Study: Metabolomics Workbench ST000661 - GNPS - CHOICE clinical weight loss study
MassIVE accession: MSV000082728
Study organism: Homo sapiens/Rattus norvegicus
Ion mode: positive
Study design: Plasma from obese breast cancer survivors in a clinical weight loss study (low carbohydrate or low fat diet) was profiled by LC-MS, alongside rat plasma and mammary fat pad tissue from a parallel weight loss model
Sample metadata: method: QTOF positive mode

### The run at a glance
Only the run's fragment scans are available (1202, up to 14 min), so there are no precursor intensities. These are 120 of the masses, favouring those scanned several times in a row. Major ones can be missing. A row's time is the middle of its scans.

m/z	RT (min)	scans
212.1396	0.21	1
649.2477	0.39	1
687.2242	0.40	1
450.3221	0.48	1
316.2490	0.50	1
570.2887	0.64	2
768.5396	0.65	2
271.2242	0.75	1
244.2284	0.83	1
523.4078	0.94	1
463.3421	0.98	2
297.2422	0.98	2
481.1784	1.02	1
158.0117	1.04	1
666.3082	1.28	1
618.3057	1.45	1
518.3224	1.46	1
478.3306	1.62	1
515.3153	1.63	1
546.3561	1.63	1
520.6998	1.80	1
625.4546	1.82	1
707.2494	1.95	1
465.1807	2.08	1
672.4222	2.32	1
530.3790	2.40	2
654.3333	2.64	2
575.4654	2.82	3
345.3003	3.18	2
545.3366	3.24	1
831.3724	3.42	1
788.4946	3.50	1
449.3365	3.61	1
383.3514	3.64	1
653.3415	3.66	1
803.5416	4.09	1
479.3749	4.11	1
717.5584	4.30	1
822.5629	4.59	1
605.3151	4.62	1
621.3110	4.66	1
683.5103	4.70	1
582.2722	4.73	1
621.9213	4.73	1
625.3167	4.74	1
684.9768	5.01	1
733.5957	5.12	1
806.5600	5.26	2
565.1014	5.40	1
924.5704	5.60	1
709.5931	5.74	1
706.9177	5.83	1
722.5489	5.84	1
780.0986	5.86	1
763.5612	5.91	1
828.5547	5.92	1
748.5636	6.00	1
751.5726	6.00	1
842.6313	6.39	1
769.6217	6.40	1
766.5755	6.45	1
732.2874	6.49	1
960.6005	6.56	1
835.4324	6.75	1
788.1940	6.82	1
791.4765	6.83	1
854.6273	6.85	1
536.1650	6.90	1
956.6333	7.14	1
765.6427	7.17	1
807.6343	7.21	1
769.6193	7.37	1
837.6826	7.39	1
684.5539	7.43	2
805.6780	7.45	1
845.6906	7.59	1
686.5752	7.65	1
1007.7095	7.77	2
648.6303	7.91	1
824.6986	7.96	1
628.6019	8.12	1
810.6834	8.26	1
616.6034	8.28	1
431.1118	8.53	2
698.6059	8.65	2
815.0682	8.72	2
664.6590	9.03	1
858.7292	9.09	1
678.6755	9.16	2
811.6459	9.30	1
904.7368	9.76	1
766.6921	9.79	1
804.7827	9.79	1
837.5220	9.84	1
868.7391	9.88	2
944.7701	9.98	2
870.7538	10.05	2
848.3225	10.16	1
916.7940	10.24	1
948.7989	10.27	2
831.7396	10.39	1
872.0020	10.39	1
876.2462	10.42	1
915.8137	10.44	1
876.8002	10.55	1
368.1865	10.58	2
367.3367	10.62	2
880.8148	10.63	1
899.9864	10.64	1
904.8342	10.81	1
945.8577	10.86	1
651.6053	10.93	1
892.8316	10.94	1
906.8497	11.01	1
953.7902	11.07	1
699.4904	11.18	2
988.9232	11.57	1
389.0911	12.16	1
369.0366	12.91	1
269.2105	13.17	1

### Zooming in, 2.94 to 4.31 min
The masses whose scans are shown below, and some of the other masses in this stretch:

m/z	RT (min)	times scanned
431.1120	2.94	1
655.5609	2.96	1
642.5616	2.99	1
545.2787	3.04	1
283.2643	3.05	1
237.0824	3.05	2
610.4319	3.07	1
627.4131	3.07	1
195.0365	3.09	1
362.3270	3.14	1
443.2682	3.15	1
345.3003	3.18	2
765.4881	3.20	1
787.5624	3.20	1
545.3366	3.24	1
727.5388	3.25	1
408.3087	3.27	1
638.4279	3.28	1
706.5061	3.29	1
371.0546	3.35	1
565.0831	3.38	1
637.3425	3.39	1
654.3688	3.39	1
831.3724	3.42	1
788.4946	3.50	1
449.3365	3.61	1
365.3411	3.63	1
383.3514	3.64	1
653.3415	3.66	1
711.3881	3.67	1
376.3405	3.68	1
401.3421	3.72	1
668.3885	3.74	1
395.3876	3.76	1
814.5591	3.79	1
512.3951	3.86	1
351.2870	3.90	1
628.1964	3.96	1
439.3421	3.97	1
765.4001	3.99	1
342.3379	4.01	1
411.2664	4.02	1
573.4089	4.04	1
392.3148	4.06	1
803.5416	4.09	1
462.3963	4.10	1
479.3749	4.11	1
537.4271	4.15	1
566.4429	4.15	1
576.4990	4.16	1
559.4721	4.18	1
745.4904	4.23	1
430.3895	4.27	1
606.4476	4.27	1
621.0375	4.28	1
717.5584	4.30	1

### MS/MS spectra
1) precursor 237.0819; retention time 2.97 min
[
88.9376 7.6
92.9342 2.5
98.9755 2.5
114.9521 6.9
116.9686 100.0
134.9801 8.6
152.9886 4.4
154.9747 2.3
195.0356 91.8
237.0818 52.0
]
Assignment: Reads as inorganic or metal-containing ion. Estimated probability 0.93.

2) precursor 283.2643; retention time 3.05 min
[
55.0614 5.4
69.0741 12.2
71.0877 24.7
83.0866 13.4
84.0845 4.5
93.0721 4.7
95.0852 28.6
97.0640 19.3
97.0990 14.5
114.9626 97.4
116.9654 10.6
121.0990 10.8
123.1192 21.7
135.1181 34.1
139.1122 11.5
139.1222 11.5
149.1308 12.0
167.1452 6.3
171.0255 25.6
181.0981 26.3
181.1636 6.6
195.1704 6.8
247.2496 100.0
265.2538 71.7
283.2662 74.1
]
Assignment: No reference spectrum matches. No formula scored well. Mass differences fit H2O to 265.2538. Fragments with one fitting formula: 139.1122 C9H15O+, 95.0852 C7H11+, 83.0866 C6H11+.

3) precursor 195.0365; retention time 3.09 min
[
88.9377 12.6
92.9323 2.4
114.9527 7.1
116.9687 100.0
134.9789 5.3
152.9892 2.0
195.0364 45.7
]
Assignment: Reads as inorganic or metal-containing ion. Estimated probability 0.80.

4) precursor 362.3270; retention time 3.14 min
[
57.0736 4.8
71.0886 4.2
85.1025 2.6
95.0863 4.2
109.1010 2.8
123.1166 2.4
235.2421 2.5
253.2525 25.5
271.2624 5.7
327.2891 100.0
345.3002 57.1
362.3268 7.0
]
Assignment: Likely the lipid MG 17:0 (C20H40O4, [M+NH4]+). Estimated probability 0.83.
Fragment ions: 362.3268: precursor | 345.3002: C20H41O4+ loss of NH3 | 327.2891: C20H39O3+ loss of H2O + NH3 | 271.2624: C17H35O2+ loss of C3H9NO2 | 253.2525: C17H33O+ | 95.0863: C7H11+

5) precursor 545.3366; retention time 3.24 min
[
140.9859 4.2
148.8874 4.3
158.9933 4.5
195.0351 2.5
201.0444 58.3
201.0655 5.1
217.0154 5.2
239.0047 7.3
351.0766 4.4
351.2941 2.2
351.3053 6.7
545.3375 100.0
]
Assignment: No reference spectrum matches. Ranked ion formulas (unconfirmed): C27H50N2O7P+ 0.09.

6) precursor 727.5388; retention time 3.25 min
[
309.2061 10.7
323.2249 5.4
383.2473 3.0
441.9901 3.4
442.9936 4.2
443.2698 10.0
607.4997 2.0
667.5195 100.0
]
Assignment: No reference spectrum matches. Ranked ion formulas (unconfirmed): C40H76N2O7P+ 0.25; C38H81O8P2+ 0.20. Mass differences fit C2H4O2 to 667.5195.

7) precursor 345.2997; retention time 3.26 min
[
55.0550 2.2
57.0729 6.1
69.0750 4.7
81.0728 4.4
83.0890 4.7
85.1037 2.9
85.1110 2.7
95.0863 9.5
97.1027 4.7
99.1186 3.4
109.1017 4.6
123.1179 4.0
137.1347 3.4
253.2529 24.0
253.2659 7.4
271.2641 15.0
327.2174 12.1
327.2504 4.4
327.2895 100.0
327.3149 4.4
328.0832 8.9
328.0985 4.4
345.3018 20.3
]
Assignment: Comes out with scan 4, and the two masses fit one molecule, C20H40O4, as [M+NH4]+ there and [M+H]+ here. Likely the lipid MG 17:0 (C20H40O4, [M+H]+). This scan alone may not settle the call. Estimated probability 0.72.
Fragment ions: 345.3018: precursor | 327.2895: C20H39O3+ loss of H2O | 271.2641: C17H35O2+ loss of C3H6O2 | 253.2529: C17H33O+ loss of C3H8O3 | 109.1017: C8H13+ | 95.0863: C7H11+

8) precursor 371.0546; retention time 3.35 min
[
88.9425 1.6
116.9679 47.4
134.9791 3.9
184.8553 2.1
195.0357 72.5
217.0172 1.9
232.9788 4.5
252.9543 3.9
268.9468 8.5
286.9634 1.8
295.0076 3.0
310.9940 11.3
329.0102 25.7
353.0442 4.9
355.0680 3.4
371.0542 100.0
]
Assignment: Reads as metal adduct ion. Estimated probability 0.78.

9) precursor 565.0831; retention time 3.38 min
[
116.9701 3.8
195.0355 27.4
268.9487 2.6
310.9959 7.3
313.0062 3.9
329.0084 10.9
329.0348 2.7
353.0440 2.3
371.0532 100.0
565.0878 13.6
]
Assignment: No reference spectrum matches. Ranked ion formulas (unconfirmed): C16H27N2O16P2+ 0.15.

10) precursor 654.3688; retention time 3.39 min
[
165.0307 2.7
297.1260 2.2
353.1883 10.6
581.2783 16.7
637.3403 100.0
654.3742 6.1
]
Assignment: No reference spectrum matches. Ranked ion formulas (unconfirmed): C43H48N3O3+ 0.22. Mass differences fit NH3 to 637.3403.

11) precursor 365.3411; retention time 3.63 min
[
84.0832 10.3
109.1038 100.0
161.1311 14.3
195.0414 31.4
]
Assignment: Ion formula probably C24H45O2+. This scan alone may not settle the call.

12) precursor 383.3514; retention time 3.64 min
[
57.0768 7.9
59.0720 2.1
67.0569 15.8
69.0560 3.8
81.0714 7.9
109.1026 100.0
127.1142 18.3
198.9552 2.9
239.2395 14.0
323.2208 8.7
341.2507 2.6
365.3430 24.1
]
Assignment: Ion formula probably C24H47O3+. This scan alone may not settle the call.

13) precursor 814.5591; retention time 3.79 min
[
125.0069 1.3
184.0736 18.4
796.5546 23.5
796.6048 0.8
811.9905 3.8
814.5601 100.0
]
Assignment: Likely the lipid PC 36:4;O2 (C44H80NO10P, [M+H]+). Estimated probability 0.73.
Fragment ions: 814.5601: precursor | 796.5546: C44H79NO9P+ loss of H2O | 184.0736: C5H15NO4P+

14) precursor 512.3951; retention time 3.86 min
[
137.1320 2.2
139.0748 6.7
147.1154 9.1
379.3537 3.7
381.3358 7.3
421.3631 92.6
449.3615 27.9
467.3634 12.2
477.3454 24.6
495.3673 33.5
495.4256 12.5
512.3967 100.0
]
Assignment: The ion is C29H54NO6+. This scan alone may not settle the call.

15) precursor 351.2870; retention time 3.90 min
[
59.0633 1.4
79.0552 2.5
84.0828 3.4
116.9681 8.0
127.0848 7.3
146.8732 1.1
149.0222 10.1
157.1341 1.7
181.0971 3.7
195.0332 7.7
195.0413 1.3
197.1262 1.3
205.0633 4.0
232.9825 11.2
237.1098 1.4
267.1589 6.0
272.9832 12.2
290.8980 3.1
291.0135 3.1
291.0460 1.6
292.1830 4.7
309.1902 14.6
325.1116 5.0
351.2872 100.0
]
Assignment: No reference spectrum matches. No formula scored well. Fragments with one fitting formula: 79.0552 C6H7+.

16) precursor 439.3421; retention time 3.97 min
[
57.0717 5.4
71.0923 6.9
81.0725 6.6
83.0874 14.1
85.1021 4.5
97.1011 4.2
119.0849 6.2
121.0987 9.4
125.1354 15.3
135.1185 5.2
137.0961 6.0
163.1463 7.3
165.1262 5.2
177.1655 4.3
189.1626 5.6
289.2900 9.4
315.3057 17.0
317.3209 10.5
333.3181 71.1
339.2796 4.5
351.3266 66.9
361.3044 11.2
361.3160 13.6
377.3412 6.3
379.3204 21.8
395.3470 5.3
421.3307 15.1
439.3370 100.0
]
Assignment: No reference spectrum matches. No formula scored well. Mass differences fit H2O to 421.3307, C2H4O2 to 379.3204. Fragments with one fitting formula: 119.0849 C9H11+, 97.1011 C7H13+, 85.1021 C6H13+.

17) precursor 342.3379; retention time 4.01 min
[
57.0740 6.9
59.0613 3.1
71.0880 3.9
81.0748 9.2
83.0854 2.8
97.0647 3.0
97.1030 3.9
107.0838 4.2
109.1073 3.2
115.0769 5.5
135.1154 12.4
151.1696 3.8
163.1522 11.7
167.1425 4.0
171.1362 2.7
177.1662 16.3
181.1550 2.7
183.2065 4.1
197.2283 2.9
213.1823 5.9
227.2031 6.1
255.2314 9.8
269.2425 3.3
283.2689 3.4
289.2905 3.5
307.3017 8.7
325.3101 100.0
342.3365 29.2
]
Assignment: Ion formula probably C21H44NO2+. Estimated probability 0.80.
Fragment ions: 342.3365: precursor | 325.3101: C21H41O2+ loss of NH3 | 307.3017: C21H39O+ loss of H2O + NH3 | 255.2314: C16H31O2+ loss of C5H13N

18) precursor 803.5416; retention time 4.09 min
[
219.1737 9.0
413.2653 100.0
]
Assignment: Ion formula probably C48H76NaO8+. Estimated probability 0.81.
Fragment ions: 413.2653: C24H38NaO4+ | 219.1737: C15H23O+

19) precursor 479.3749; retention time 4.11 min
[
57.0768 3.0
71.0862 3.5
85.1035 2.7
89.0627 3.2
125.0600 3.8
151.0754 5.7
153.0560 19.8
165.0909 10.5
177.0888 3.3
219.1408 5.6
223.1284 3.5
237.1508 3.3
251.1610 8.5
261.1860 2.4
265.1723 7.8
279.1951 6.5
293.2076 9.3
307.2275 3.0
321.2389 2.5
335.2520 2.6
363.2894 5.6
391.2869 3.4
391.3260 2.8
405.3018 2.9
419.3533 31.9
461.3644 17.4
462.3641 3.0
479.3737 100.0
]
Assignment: Likely formula C29H50O5 ([M+H]+, ion C29H51O5+). This scan alone may not settle the call. Estimated probability 0.80.
Fragment ions: 479.3737: precursor | 461.3644: C29H49O4+ loss of H2O | 419.3533: C27H47O3+ loss of C2H4O2 | 405.3018: C25H41O4+ loss of C4H10O | 391.2869: C24H39O4+ loss of C5H12O | 363.2894: C23H39O3+ | 307.2275: C19H31O3+ | 279.1951: C17H27O3+ | 261.1860: C17H25O2+ | 165.0909: C10H13O2+ | 151.0754: C9H11O2+ | 125.0600: C7H9O2+ | 71.0862: C5H11+

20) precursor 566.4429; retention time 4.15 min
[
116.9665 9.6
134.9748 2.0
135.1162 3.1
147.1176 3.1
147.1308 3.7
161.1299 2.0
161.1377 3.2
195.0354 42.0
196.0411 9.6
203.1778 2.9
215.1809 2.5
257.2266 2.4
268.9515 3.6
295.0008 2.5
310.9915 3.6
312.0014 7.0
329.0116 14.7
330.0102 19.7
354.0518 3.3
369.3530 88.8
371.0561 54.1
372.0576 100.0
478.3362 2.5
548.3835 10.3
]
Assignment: Ion formula probably C33H60NO6+. This scan alone may not settle the call. Much of the strong signal is not assigned to this ion.

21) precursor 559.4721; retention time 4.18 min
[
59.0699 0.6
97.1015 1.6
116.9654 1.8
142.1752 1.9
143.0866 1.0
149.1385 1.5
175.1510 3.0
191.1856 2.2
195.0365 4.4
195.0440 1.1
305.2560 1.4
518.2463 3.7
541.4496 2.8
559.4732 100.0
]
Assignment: The ion is C36H63O4+. This ion alone may not settle the call.

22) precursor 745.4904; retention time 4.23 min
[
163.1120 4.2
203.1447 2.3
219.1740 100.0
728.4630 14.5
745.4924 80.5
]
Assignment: [M+NH4]+ of C44H61N3O6; best candidate, uncertain: CC(C)(C)c1cc(Cn2c(=O)n(Cc3cc(C(C)(C)C)c(O)c(C(C)(C)C)c3)c(=O)n(Cc3cc(C(C)(C)C)c(O)c(C(C)(C)C)c3)c2=O)ccc1O. Estimated probability 0.67. Class: Benzene and substituted derivatives.
Fragment ions: 745.4924: precursor | 728.4630: C44H62N3O6+ loss of NH3 | 219.1740: C15H23O+ | 163.1120: C11H15O+
Chance of each structure for C44H61N3O6 [M+NH4]+: 67% CC(C)(C)c1cc(Cn2c(=O)n(Cc3cc(C(C)(C)C)c(O)c(C(C)(C)C)c3)c(=O)n(Cc3cc(C(C)(C)C)c(O)c(C(C)(C)C)c3)c2=O)ccc1O | 33% not listed

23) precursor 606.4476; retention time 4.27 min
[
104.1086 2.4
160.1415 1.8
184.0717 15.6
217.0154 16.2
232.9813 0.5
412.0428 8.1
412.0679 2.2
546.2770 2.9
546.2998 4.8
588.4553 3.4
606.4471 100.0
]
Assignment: Ion formula probably C32H65NO7P+.

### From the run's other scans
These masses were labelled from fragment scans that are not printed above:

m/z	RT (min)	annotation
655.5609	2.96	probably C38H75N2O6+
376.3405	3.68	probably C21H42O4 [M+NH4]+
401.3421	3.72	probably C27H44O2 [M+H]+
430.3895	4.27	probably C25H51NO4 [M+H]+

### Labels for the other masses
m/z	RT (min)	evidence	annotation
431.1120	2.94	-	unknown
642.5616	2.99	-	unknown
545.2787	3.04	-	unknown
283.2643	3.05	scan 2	unknown
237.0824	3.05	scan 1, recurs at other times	probably an inorganic or metal-containing ion (perhaps background, or a peak's tail)
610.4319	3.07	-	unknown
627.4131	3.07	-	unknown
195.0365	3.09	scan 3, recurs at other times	probably an inorganic or metal-containing ion (perhaps background, or a peak's tail)
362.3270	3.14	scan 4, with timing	probably [M+NH4]+ of the molecule that gives 345.3003 (likely MG 17:0)
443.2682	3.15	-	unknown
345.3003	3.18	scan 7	likely MG 17:0, C20H40O4 [M+H]+
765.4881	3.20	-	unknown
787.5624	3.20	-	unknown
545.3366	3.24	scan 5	unknown
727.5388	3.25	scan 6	unknown
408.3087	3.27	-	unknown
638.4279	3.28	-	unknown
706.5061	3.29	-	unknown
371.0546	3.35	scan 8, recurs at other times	probably a metal adduct ion (perhaps background, or a peak's tail)
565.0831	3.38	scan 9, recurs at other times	unknown (perhaps background, or a peak's tail)
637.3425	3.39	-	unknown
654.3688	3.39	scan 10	unknown
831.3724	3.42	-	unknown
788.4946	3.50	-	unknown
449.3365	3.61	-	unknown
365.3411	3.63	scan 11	tentatively C24H45O2+
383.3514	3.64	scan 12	tentatively C24H47O3+
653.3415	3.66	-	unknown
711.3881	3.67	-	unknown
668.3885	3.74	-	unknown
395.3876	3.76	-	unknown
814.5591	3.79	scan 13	likely PC 36:4;O2, C44H80NO10P [M+H]+
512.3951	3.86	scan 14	probably C29H54NO6+
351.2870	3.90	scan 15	unknown
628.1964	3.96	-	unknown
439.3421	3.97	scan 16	unknown
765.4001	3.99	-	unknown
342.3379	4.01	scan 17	tentatively C21H44NO2+
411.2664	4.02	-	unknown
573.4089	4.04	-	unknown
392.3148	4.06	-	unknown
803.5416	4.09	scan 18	tentatively C48H76NaO8+
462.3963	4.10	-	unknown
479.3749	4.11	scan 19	probably C29H50O5 [M+H]+
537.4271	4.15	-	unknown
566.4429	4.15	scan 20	tentatively C33H60NO6+ (the spectrum may be mixed)
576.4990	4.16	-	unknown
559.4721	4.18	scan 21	probably C36H63O4+
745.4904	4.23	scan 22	tentatively CC(C)(C)c1cc(Cn2c(=O)n(Cc3cc(C(C)(C)C)c(O)c(C(C)(C)C)c3)c(=O)n(Cc3cc(C(C)(C)C)c(O)c(C(C)(C)C)c3)c2=O)ccc1O, C44H61N3O6 [M+NH4]+, usually a lab contaminant
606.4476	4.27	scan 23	tentatively C32H65NO7P+
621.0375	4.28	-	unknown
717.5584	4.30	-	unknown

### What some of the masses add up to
- At 3.18 min, 2 masses probably come from one molecule, likely MG 17:0 (C20H40O4): 345.3003 [M+H]+ and 362.3270 [M+NH4]+.